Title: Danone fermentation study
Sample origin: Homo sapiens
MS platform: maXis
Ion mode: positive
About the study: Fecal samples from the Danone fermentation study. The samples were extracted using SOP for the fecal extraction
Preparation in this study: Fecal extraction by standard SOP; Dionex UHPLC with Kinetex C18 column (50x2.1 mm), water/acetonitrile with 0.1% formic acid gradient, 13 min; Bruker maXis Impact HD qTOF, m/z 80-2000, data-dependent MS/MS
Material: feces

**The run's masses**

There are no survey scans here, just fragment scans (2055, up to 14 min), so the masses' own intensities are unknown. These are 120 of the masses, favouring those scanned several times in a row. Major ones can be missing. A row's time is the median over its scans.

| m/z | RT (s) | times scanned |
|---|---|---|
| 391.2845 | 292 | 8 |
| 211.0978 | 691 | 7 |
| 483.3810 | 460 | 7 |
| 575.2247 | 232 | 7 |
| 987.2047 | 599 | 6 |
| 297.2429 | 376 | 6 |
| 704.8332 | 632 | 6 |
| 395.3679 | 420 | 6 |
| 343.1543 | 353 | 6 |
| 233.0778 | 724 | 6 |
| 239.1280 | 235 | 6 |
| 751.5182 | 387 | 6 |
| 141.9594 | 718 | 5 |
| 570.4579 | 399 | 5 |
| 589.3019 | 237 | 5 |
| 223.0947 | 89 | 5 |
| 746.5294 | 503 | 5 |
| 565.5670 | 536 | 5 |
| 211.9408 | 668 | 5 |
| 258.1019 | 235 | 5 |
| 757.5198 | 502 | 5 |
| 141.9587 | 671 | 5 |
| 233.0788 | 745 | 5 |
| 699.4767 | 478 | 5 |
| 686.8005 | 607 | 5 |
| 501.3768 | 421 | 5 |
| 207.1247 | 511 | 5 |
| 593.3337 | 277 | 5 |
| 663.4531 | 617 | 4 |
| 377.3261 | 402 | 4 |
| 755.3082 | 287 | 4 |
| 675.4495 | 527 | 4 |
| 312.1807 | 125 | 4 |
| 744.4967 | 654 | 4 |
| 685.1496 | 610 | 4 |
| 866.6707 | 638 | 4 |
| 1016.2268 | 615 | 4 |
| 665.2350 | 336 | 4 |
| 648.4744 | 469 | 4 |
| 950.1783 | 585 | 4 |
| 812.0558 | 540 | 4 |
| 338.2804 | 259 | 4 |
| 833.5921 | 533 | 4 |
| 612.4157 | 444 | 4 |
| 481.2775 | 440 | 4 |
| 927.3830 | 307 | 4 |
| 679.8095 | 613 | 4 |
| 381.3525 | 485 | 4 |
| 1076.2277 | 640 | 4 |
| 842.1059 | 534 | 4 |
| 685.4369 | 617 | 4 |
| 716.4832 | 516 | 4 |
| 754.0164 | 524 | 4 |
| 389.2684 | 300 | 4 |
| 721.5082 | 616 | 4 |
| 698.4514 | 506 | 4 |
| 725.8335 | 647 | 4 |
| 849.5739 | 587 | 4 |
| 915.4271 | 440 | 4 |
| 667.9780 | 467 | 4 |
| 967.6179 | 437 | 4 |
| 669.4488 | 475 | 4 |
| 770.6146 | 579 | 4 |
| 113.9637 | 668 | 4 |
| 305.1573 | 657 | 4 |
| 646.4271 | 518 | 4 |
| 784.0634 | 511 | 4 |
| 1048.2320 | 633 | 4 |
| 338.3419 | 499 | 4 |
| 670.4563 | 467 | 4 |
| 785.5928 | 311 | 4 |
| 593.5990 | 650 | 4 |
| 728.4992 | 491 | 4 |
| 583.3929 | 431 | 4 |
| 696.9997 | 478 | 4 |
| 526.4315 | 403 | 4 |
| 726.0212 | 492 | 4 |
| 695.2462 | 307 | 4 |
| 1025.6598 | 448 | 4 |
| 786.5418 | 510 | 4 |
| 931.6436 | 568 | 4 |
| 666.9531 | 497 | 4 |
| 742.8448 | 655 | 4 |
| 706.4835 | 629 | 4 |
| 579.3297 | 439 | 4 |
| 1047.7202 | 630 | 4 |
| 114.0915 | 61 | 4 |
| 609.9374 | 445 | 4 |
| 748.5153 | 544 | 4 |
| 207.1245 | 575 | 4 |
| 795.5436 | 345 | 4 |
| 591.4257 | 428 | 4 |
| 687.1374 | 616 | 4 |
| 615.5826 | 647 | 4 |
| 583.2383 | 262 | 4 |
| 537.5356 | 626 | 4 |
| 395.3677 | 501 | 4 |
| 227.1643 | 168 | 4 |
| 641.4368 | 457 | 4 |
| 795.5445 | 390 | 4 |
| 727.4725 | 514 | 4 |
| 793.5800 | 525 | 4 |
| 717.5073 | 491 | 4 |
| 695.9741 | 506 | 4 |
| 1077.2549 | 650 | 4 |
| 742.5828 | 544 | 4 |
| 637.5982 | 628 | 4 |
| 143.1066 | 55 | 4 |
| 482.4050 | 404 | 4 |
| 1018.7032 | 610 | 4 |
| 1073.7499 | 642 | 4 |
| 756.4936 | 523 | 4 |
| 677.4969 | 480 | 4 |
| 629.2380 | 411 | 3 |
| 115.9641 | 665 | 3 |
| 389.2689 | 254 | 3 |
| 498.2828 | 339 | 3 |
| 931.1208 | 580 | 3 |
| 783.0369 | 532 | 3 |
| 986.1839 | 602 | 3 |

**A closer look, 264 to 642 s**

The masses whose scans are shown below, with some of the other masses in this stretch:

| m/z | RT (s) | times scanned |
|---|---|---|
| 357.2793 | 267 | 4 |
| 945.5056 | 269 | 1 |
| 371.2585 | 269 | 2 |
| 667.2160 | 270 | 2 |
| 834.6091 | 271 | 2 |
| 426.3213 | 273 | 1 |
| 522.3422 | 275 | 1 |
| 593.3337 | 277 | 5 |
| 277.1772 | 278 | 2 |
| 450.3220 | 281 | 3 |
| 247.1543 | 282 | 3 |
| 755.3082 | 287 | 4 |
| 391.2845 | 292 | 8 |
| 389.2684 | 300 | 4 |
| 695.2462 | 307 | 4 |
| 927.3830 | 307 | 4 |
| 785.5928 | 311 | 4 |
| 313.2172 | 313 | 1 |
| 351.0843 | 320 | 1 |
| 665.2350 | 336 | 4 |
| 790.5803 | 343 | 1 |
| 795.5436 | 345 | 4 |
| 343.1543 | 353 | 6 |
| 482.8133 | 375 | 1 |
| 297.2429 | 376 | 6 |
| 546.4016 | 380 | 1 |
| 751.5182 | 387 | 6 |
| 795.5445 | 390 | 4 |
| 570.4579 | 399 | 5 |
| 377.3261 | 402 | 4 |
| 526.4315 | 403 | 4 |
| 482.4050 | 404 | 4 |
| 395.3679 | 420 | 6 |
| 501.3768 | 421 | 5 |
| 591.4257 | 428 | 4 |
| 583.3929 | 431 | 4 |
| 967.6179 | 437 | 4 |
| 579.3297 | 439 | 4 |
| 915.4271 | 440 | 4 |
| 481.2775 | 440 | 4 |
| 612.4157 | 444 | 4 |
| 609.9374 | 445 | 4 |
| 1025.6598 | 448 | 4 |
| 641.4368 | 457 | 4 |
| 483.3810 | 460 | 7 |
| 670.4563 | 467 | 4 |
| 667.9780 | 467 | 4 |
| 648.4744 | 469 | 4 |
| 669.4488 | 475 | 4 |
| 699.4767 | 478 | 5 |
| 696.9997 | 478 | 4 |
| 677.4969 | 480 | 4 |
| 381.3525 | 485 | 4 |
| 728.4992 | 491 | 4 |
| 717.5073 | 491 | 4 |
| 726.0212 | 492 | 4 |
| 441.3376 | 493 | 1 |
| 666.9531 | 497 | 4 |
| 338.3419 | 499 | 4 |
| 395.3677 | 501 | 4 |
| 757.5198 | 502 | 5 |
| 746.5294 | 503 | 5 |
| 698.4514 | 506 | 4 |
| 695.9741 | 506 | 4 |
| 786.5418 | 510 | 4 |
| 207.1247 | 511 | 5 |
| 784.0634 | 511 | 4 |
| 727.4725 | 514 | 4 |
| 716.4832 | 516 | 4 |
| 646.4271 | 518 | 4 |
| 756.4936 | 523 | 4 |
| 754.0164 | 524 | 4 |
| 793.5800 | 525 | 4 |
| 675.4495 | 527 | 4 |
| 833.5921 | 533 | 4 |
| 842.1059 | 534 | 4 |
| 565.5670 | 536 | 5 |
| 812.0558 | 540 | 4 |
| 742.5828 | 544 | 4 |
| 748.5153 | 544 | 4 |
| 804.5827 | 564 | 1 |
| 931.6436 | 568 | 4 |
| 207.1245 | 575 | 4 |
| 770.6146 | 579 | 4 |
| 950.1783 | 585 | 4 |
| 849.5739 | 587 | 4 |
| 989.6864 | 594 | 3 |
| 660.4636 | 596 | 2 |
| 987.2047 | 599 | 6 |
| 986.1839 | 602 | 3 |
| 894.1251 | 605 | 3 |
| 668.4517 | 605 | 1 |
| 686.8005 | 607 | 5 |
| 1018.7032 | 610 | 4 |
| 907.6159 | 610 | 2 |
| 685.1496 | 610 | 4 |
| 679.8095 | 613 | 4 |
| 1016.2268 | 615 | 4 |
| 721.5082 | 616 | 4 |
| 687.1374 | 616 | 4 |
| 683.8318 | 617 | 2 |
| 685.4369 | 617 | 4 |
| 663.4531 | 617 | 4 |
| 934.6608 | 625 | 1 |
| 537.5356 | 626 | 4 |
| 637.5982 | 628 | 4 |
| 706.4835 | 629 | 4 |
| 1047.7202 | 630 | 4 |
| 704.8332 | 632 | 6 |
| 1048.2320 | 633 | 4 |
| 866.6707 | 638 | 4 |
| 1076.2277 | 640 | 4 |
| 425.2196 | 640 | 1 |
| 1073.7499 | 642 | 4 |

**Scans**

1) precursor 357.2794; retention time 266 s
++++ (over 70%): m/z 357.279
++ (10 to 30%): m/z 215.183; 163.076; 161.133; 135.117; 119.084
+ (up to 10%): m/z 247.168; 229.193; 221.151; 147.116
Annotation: Ion formula C24H37O2+; adduct and structure open.

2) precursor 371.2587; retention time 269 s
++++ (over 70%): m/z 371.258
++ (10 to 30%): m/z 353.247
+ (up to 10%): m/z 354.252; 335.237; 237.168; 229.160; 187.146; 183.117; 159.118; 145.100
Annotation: Ion formula C24H35O3+; adduct and structure open.

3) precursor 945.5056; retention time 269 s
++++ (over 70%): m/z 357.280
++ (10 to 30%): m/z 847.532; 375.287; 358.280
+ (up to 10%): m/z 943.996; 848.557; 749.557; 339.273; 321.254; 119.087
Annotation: Ion formula C48H81O14S2+; adduct and structure open.
Peaks: 357.280: C24H37O2+; 339.273: C21H39OS+; 119.087: C9H11+

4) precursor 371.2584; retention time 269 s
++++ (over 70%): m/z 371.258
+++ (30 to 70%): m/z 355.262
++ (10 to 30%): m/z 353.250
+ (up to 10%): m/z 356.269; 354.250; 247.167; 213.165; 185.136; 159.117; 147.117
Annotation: Ion formula C24H35O3+; adduct and structure open.

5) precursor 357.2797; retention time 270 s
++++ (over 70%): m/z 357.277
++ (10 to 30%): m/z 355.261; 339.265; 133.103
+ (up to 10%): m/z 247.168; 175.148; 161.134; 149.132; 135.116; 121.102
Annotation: Ion formula C24H37O2+; adduct and structure open.

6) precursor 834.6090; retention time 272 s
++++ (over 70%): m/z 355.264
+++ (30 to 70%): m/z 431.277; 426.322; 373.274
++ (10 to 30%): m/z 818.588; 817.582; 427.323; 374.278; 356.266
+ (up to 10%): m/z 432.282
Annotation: Ion formula C48H84NO10+; adduct and structure open.
Peaks: 818.588: C48H82O10+•; 817.582: C48H81O10+ loss of NH3; 426.322: C24H44NO5+; 373.274: C24H37O3+; 355.264: C24H35O2+

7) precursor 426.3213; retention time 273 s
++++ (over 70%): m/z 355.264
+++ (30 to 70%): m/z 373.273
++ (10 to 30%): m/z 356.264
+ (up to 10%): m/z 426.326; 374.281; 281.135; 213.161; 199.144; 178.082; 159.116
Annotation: [M+NH4]+ of C24H40O5; probably cholic acid, CC(CCC(=O)O)C1CCC2C3C(O)CC4CC(O)CCC4(C)C3CC(O)C12C or a near isomer.
Ranked candidates for C24H40O5 [M+NH4]+: 7% cholic acid, CC(CCC(=O)O)C1CCC2C3C(O)CC4CC(O)CCC4(C)C3CC(O)C12C; 6% 1,3,12-Trihydroxycholan-24-oic acid, CC(CCC(=O)O)C1CCC2C3CCC4CC(O)CC(O)C4(C)C3CC(O)C12C; 5% 1beta,3alpha,7alpha-Trihydroxy-5beta-cholan-24-oic Acid, CC(CCC(=O)O)C1CCC2C3C(O)CC4CC(O)CC(O)C4(C)C3CCC12C; 4% Haemulcholate, CC(C(O)CC(=O)O)C1CCC2C3C(O)CC4CC(O)CCC4(C)C3CCC12C; 4% CC(CCC(=O)O)C1CC(O)C2C3CCC4CC(O)CCC4(C)C3C(O)CC12C; 74% something else
Peaks: 426.326: C24H44NO5+ precursor; 373.273: C24H37O3+ loss of 2 H2O + NH3; 355.264: C24H35O2+

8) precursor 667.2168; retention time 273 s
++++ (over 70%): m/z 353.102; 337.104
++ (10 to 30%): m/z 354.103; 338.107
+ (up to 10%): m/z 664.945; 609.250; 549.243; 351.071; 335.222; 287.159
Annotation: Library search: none. Formula candidates: C24H40N2NaO18+ 0.09.

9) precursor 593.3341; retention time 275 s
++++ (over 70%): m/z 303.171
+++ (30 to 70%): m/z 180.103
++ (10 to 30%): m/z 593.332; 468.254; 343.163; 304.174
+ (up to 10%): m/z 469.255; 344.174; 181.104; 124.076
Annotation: Tentatively Urobilinogen, CCC1=C(C)C(Cc2[nH]c(Cc3[nH]c(CC4NC(=O)C(C)=C4CC)c(C)c3CCC(=O)O)c(CCC(=O)O)c2C)NC1=O (C33H44N4O6, [M+H]+).
Ranked candidates for C33H44N4O6 [M+H]+: 62% Urobilinogen, CCC1=C(C)C(Cc2[nH]c(Cc3[nH]c(CC4NC(=O)C(C)=C4CC)c(C)c3CCC(=O)O)c(CCC(=O)O)c2C)NC1=O; 6% CCC1=C(C)C(Cc2[nH]c(Cc3[nH]c(CC4NC(=O)C(CC)=C4C)c(C)c3CCC(=O)O)c(CCC(=O)O)c2C)NC1=O; 32% something else
Peaks: 593.332: C33H45N4O6+ precursor; 468.254: C31H34NO3+; 344.174: C22H22N3O+; 343.163: C14H23N4O6+; 303.171: C17H23N2O3+; 180.103: C10H14NO2+; 124.076: C7H10NO+

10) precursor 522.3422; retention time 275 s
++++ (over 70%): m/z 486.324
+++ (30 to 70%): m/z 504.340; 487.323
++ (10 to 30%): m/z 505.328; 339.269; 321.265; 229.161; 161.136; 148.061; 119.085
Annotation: Ion formula C29H48NO7+; adduct and structure open.
Peaks: 486.324: C29H44NO5+ loss of 2 H2O; 339.269: C24H35O+ loss of C5H13NO6; 321.265: C17H37O5+; 148.061: C5H10NO4+; 119.085: C9H11+

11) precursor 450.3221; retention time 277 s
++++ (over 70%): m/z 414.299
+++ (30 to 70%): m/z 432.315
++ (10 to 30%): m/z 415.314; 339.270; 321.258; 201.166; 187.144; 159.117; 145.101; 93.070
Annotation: [M+H]+ of C26H43NO5; a weak lead is glycodeoxycholic acid, CC(CCC(=O)NCC(=O)O)C1CCC2C3CCC4CC(O)CCC4(C)C3CC(O)C12C or something close to it.
Ranked candidates for C26H43NO5 [M+H]+: 36% glycodeoxycholic acid, CC(CCC(=O)NCC(=O)O)C1CCC2C3CCC4CC(O)CCC4(C)C3CC(O)C12C; 64% something else
Peaks: 414.299: C26H40NO3+ loss of 2 H2O; 339.270: C24H35O+; 321.258: C24H33+; 159.117: C12H15+; 145.101: C11H13+; 93.070: C7H9+

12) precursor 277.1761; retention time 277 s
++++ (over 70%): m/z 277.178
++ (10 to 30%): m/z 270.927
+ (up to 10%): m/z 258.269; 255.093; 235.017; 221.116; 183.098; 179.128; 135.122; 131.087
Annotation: Ion formula probably C15H26NaO3+. This scan alone may not settle the call.

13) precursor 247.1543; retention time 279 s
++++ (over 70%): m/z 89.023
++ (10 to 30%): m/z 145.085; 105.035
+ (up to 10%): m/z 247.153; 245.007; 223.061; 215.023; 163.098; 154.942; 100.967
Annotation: Ion formula probably C12H23O5+.
Ranked candidates for C12H22O5 [M+H]+: 29% butyl 2-(2-butoxy-2-oxoethoxy)acetate, CCCCOC(=O)COCC(=O)OCCCC; 71% something else
Peaks: 247.153: C12H23O5+ precursor; 89.023: C3H5O3+ loss of C9H18O2

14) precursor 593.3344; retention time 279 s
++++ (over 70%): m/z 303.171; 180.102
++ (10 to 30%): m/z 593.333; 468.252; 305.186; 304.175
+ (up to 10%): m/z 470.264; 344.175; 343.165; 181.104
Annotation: Tentatively Urobilinogen, CCC1=C(C)C(Cc2[nH]c(Cc3[nH]c(CC4NC(=O)C(C)=C4CC)c(C)c3CCC(=O)O)c(CCC(=O)O)c2C)NC1=O (C33H44N4O6, [M+H]+).
Ranked candidates for C33H44N4O6 [M+H]+: 55% Urobilinogen, CCC1=C(C)C(Cc2[nH]c(Cc3[nH]c(CC4NC(=O)C(C)=C4CC)c(C)c3CCC(=O)O)c(CCC(=O)O)c2C)NC1=O; 8% CCC1=C(C)C(Cc2[nH]c(Cc3[nH]c(CC4NC(=O)C(CC)=C4C)c(C)c3CCC(=O)O)c(CCC(=O)O)c2C)NC1=O; 37% something else
Peaks: 593.333: C33H45N4O6+ precursor; 470.264: C26H36N3O5+ loss of C7H9NO; 344.175: C22H22N3O+; 343.165: C19H23N2O4+; 305.186: C17H25N2O3+; 303.171: C17H23N2O3+; 180.102: C10H14NO2+

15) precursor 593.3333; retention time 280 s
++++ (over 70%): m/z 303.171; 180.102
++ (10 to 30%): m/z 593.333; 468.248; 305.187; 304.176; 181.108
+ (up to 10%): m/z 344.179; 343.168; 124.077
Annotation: Tentatively Urobilinogen, CCC1=C(C)C(Cc2[nH]c(Cc3[nH]c(CC4NC(=O)C(C)=C4CC)c(C)c3CCC(=O)O)c(CCC(=O)O)c2C)NC1=O (C33H44N4O6, [M+H]+). Class: Tetrapyrroles and derivatives.
Ranked candidates for C33H44N4O6 [M+H]+: 65% Urobilinogen, CCC1=C(C)C(Cc2[nH]c(Cc3[nH]c(CC4NC(=O)C(C)=C4CC)c(C)c3CCC(=O)O)c(CCC(=O)O)c2C)NC1=O; 6% CCC1=C(C)C(Cc2[nH]c(Cc3[nH]c(CC4NC(=O)C(CC)=C4C)c(C)c3CCC(=O)O)c(CCC(=O)O)c2C)NC1=O; 29% something else
Peaks: 593.333: C33H45N4O6+ precursor; 468.248: C26H34N3O5+ loss of C7H11NO; 305.187: C17H25N2O3+; 303.171: C17H23N2O3+; 180.102: C10H14NO2+

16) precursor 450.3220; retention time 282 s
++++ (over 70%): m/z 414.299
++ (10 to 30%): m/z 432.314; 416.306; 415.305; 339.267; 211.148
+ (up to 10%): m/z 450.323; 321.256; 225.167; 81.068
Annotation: Tentatively glycodeoxycholic acid, CC(CCC(=O)NCC(=O)O)C1CCC2C3CCC4CC(O)CCC4(C)C3CC(O)C12C (C26H43NO5, [M+H]+).
Ranked candidates for C26H43NO5 [M+H]+: 56% glycodeoxycholic acid, CC(CCC(=O)NCC(=O)O)C1CCC2C3CCC4CC(O)CCC4(C)C3CC(O)C12C; 6% Glycohyodeoxycholic acid, CC(CCC(=O)NCC(=O)O)C1CCC2C3CC(O)C4CC(O)CCC4(C)C3CCC12C; 4% CC(CCC(=O)NCC(=O)O)C1CCC2C3C(O)CC4C(O)CCCC4(C)C3CCC12C; 34% something else
Peaks: 450.323: C26H44NO5+ precursor; 432.314: C26H42NO4+ loss of H2O; 414.299: C26H40NO3+ loss of 2 H2O; 339.267: C24H35O+; 211.148: C16H19+

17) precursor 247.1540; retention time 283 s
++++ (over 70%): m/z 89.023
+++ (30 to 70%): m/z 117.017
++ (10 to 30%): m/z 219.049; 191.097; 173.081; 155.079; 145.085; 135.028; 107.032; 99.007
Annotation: Ion formula probably C12H23O5+. This scan alone may not settle the call.
Ranked candidates for C12H22O5 [M+H]+: 21% butyl 2-(2-butoxy-2-oxoethoxy)acetate, CCCCOC(=O)COCC(=O)OCCCC; 6% dibutyl (s)-malate, CCCCOC(=O)CC(O)C(=O)OCCCC; 73% something else
Peaks: 173.081: C8H13O4+ loss of C4H10O; 135.028: C4H7O5+ loss of C8H16; 117.017: C4H5O4+ loss of C8H18O; 99.007: C4H3O3+; 89.023: C3H5O3+ loss of C9H18O2

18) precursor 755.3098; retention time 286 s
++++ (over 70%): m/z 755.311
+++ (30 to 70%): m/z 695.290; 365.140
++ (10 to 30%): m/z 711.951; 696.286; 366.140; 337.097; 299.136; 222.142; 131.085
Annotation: Ion formula C34H52NaO17+; adduct and structure open. This scan alone may not settle the call.

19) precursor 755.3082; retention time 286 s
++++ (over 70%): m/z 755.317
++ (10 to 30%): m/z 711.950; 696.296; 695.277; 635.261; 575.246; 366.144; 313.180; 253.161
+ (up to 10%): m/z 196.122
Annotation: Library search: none. No formula scored well. Mass differences fit C6H12O6 to 575.246.

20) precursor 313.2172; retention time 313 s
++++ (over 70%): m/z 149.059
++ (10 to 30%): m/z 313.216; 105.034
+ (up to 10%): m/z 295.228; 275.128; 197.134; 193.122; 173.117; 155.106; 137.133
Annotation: Ion formula probably C21H29O2+.
Peaks: 313.216: C21H29O2+ precursor; 149.059: C9H9O2+ loss of C12H20; 105.034: C7H5O+

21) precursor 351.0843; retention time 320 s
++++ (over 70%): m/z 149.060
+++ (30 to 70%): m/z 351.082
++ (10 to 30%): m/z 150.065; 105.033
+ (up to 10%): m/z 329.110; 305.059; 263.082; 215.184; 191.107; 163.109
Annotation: Ion C18H16NaO6+, likely [M+Na]+ of C18H16O6; structure open.
Peaks: 351.082: C18H16NaO6+ precursor; 149.060: C9H9O2+; 105.033: C7H5O+

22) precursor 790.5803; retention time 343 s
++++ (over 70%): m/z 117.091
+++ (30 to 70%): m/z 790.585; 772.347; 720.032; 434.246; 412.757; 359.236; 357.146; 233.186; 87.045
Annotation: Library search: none. No formula scored well. Fragments with one fitting formula: 117.091 C6H13O2+, 87.045 C4H7O2+.

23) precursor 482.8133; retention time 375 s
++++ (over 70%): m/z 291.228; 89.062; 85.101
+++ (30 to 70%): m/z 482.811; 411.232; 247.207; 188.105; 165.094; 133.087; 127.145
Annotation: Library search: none. No formula scored well. Fragments with one fitting formula: 133.087 C6H13O3+, 85.101 C6H13+.

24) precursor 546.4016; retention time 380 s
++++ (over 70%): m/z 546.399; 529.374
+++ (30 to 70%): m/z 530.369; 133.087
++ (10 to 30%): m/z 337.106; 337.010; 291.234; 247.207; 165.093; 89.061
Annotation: Ion formula C29H56NO8+; adduct and structure open.
Peaks: 546.399: C29H56NO8+ precursor; 530.369: C28H52NO8+ loss of CH4; 529.374: C29H53O8+ loss of NH3; 291.234: C19H31O2+; 247.207: C17H27O+

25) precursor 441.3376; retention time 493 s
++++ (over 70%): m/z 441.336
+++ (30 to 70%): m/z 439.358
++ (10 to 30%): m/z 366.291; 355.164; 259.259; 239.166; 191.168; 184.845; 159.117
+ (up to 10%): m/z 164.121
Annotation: Ion formula probably C29H45O3+. This scan alone may not settle the call.

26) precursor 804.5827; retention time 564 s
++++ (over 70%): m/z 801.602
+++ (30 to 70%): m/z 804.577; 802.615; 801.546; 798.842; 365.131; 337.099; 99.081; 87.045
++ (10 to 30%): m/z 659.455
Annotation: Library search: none. No formula scored well. Fragments with one fitting formula: 99.081 C6H11O+.

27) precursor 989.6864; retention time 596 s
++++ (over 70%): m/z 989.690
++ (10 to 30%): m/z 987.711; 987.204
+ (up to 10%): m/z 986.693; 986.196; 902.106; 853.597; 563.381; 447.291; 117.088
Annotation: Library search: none. No formula scored well.

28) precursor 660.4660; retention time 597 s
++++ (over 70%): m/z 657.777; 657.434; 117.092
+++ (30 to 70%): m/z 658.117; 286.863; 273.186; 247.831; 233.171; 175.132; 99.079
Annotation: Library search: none. No formula scored well. Fragments with one fitting formula: 117.092 C6H13O2+.

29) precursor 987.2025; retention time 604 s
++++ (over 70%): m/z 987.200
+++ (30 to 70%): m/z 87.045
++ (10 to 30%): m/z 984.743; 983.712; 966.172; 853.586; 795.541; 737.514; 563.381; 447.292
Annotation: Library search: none. No formula scored well. Fragments with one fitting formula: 87.045 C4H7O2+.

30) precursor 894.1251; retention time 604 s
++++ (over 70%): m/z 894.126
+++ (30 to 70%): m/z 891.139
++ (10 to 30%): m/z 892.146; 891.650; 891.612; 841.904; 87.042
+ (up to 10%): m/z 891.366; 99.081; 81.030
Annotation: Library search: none. No formula scored well. Fragments with one fitting formula: 99.081 C6H11O+.

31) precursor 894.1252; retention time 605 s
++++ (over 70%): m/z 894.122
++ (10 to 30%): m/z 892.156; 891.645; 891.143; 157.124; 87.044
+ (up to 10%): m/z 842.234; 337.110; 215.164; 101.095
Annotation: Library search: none. No formula scored well. Fragments with one fitting formula: 87.044 C4H7O2+.

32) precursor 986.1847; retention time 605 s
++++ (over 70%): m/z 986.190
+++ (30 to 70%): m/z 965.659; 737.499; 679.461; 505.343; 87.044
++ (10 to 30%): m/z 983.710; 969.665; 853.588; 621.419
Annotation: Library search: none. No formula scored well. Fragments with one fitting formula: 87.044 C4H7O2+.

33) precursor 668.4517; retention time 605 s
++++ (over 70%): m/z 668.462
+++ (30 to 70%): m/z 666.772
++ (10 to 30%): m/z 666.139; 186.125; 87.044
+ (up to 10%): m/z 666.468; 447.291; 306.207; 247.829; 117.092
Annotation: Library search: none. No formula scored well. Fragments with one fitting formula: 117.092 C6H13O2+, 87.044 C4H7O2+.

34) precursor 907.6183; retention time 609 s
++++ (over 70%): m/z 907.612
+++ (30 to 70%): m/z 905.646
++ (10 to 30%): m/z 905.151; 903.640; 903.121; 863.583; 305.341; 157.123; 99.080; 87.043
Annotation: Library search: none. No formula scored well. Fragments with one fitting formula: 157.123 C9H17O2+.

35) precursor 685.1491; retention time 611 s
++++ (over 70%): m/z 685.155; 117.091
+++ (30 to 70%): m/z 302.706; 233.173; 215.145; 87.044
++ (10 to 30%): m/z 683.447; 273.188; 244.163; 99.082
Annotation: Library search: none. No formula scored well. Fragments with one fitting formula: 117.091 C6H13O2+, 99.082 C6H11O+, 87.044 C4H7O2+.

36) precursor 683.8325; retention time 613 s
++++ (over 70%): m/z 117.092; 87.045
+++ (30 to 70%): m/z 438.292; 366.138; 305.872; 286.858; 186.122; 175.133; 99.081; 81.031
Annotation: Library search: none. No formula scored well. Fragments with one fitting formula: 117.092 C6H13O2+, 87.045 C4H7O2+.

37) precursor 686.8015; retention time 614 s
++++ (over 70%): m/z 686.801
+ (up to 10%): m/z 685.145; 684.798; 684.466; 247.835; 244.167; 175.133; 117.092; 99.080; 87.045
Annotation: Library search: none. No formula scored well. Fragments with one fitting formula: 117.092 C6H13O2+, 87.045 C4H7O2+.

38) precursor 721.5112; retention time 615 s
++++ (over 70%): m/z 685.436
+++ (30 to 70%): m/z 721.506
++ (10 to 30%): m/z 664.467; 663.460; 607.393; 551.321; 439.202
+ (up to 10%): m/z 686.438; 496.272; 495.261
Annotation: Ion formula probably C44H70N2O4P+. Another ion of the same compound would help confirm this. Some main peaks are unassigned, so the spectrum may be mixed.

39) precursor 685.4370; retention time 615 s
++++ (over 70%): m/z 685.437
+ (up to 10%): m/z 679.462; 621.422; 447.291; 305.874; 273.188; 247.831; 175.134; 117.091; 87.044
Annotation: Ion formula probably C42H63NaO4P+. Another ion of the same compound would help confirm this.

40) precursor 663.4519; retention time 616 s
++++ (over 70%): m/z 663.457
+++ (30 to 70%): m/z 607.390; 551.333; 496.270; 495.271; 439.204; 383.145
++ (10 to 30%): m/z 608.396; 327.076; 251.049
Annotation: [M+H]+ of C42H63O4P, probably Tris(2,4-di-tert-butylphenyl)phosphate, CC(C)(C)c1ccc(OP(=O)(Oc2ccc(C(C)(C)C)cc2C(C)(C)C)Oc2ccc(C(C)(C)C)cc2C(C)(C)C)c(C(C)(C)C)c1.

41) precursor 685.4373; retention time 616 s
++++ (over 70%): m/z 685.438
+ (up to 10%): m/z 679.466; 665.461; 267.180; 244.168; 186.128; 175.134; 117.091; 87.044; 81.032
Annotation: Elutes with scan 40, and together they fit one molecule, C42H63O4P, as [M+H]+ there and [M+Na]+ here. So this ion is probably C42H63NaO4P+.

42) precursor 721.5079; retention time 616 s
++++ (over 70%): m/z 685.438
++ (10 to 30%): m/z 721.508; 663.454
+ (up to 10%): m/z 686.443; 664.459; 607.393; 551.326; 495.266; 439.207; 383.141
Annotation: Ion formula probably C44H70N2O4P+. Another ion of the same compound would help confirm this. Some main peaks are unassigned, so the spectrum may be mixed.

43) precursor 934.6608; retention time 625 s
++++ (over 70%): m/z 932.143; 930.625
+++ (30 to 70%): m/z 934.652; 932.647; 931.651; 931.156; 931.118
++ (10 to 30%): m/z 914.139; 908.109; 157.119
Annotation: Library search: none. No formula scored well.

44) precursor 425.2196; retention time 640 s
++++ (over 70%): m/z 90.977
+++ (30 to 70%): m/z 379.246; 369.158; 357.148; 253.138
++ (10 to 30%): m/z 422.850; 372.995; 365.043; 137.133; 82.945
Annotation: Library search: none. No formula scored well. Mass differences fit C4H8 to 369.158. Fragments with one fitting formula: 137.133 C10H17+.

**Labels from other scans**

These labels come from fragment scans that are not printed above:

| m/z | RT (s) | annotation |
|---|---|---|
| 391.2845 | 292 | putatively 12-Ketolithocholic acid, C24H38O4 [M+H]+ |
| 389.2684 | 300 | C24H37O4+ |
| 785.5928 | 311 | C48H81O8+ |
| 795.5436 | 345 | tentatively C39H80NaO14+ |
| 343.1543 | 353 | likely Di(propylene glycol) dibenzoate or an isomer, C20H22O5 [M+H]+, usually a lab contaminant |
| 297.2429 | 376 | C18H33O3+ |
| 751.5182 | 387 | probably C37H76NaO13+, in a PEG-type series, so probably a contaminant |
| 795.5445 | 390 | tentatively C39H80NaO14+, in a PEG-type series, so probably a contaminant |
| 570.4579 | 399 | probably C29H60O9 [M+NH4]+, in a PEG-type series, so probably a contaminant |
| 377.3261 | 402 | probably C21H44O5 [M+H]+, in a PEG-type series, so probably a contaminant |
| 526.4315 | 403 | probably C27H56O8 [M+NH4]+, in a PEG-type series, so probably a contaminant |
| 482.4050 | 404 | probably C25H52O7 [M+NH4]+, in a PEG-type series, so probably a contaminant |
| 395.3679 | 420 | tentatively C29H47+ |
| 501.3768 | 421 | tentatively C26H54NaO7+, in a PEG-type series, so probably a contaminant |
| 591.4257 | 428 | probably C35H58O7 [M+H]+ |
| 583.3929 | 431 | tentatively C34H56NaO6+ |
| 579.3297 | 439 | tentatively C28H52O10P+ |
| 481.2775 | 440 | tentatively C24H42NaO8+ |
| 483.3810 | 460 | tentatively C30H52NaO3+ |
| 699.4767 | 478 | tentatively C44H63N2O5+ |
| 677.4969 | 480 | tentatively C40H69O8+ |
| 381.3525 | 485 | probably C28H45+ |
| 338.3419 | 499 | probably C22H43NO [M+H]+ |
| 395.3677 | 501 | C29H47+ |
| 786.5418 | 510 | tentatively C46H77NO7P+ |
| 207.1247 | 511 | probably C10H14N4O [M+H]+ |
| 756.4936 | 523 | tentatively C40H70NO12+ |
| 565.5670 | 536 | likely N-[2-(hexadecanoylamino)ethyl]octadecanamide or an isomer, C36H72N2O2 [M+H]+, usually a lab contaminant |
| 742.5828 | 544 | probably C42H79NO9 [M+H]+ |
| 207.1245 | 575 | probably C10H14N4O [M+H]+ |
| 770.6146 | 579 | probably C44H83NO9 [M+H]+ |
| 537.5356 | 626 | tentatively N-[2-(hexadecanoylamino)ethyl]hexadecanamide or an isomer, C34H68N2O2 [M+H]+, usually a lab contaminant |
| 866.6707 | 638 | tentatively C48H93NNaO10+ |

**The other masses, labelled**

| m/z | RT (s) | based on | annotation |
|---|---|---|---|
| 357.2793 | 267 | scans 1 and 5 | probably C24H37O2+ |
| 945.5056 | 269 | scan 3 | C48H81O14S2+ |
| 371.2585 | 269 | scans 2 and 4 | probably C24H35O3+ |
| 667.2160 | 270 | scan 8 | unknown |
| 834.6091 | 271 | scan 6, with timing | probably [2M+NH4]+ of the molecule that gives 426.3213 (likely cholic acid or an isomer) |
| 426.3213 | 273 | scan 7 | likely cholic acid or an isomer, C24H40O5 [M+NH4]+ |
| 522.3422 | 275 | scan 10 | C29H48NO7+ |
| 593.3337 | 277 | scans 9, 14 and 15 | tentatively Urobilinogen, C33H44N4O6 [M+H]+ |
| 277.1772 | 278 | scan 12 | tentatively C15H26NaO3+ |
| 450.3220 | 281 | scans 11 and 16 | tentatively glycodeoxycholic acid or an isomer, C26H43NO5 [M+H]+ |
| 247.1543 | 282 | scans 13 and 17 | tentatively C12H23O5+ |
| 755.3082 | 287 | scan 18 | probably C34H52NaO17+ |
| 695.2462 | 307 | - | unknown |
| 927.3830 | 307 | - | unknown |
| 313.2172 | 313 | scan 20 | tentatively C21H29O2+ |
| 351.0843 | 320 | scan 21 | probably C18H16O6 [M+Na]+ |
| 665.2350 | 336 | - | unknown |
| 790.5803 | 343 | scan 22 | unknown |
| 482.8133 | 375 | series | likely a PEG-type polymer or detergent, one of a series 44.026 Da apart in neutral mass |
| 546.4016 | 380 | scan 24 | C29H56NO8+ |
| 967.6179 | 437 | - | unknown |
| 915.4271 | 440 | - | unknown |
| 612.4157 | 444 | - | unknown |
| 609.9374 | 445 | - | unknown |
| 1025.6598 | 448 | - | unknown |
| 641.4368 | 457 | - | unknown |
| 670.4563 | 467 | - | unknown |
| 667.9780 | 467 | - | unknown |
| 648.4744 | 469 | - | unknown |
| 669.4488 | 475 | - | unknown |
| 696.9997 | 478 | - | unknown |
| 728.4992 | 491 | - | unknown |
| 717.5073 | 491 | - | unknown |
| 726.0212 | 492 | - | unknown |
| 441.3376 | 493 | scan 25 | tentatively C29H45O3+ |
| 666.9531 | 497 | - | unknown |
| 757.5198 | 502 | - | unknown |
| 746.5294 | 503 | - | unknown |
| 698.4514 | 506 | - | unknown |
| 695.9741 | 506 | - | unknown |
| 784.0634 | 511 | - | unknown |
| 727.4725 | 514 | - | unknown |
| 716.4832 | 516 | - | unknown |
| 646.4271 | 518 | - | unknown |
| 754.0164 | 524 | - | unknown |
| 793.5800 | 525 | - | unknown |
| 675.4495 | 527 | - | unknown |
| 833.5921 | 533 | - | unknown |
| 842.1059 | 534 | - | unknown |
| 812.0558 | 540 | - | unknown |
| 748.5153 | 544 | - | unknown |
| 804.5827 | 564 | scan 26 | unknown |
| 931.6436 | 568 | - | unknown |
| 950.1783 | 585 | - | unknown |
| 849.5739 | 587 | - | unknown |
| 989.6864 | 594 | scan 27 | unknown |
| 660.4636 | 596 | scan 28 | unknown |
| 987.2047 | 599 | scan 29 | unknown |
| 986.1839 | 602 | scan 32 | unknown |
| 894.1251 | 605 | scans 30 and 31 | unknown |
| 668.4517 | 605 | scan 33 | unknown |
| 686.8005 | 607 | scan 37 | unknown |
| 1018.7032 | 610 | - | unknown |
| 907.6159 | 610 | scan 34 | unknown |
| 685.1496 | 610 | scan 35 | unknown |
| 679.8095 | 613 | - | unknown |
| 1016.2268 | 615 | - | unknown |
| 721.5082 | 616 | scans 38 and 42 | tentatively C44H70N2O4P+ (the spectrum may be mixed) |
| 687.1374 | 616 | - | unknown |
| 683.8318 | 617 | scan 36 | unknown |
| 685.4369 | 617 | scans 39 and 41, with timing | probably [M+Na]+ of the molecule that gives 663.4531 (likely Tris(2,4-di-tert-butylphenyl)phosphate), usually a lab contaminant |
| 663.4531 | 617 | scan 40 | likely Tris(2,4-di-tert-butylphenyl)phosphate, C42H63O4P [M+H]+, usually a lab contaminant |
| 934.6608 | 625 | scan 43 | unknown |
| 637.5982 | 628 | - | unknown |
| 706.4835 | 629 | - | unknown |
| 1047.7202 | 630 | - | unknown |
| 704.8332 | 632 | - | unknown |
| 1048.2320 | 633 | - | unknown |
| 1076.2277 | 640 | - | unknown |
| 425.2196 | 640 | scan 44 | unknown |
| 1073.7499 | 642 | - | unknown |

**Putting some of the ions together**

- At 273 s, 2 masses probably come from one molecule, likely cholic acid or an isomer (C24H40O5): 426.3213 [M+NH4]+ and 834.6091 [2M+NH4]+.
- At 617 s, 2 masses probably come from one molecule, likely Tris(2,4-di-tert-butylphenyl)phosphate (C42H63O4P), usually a lab contaminant: 663.4531 [M+H]+ and 685.4369 [M+Na]+.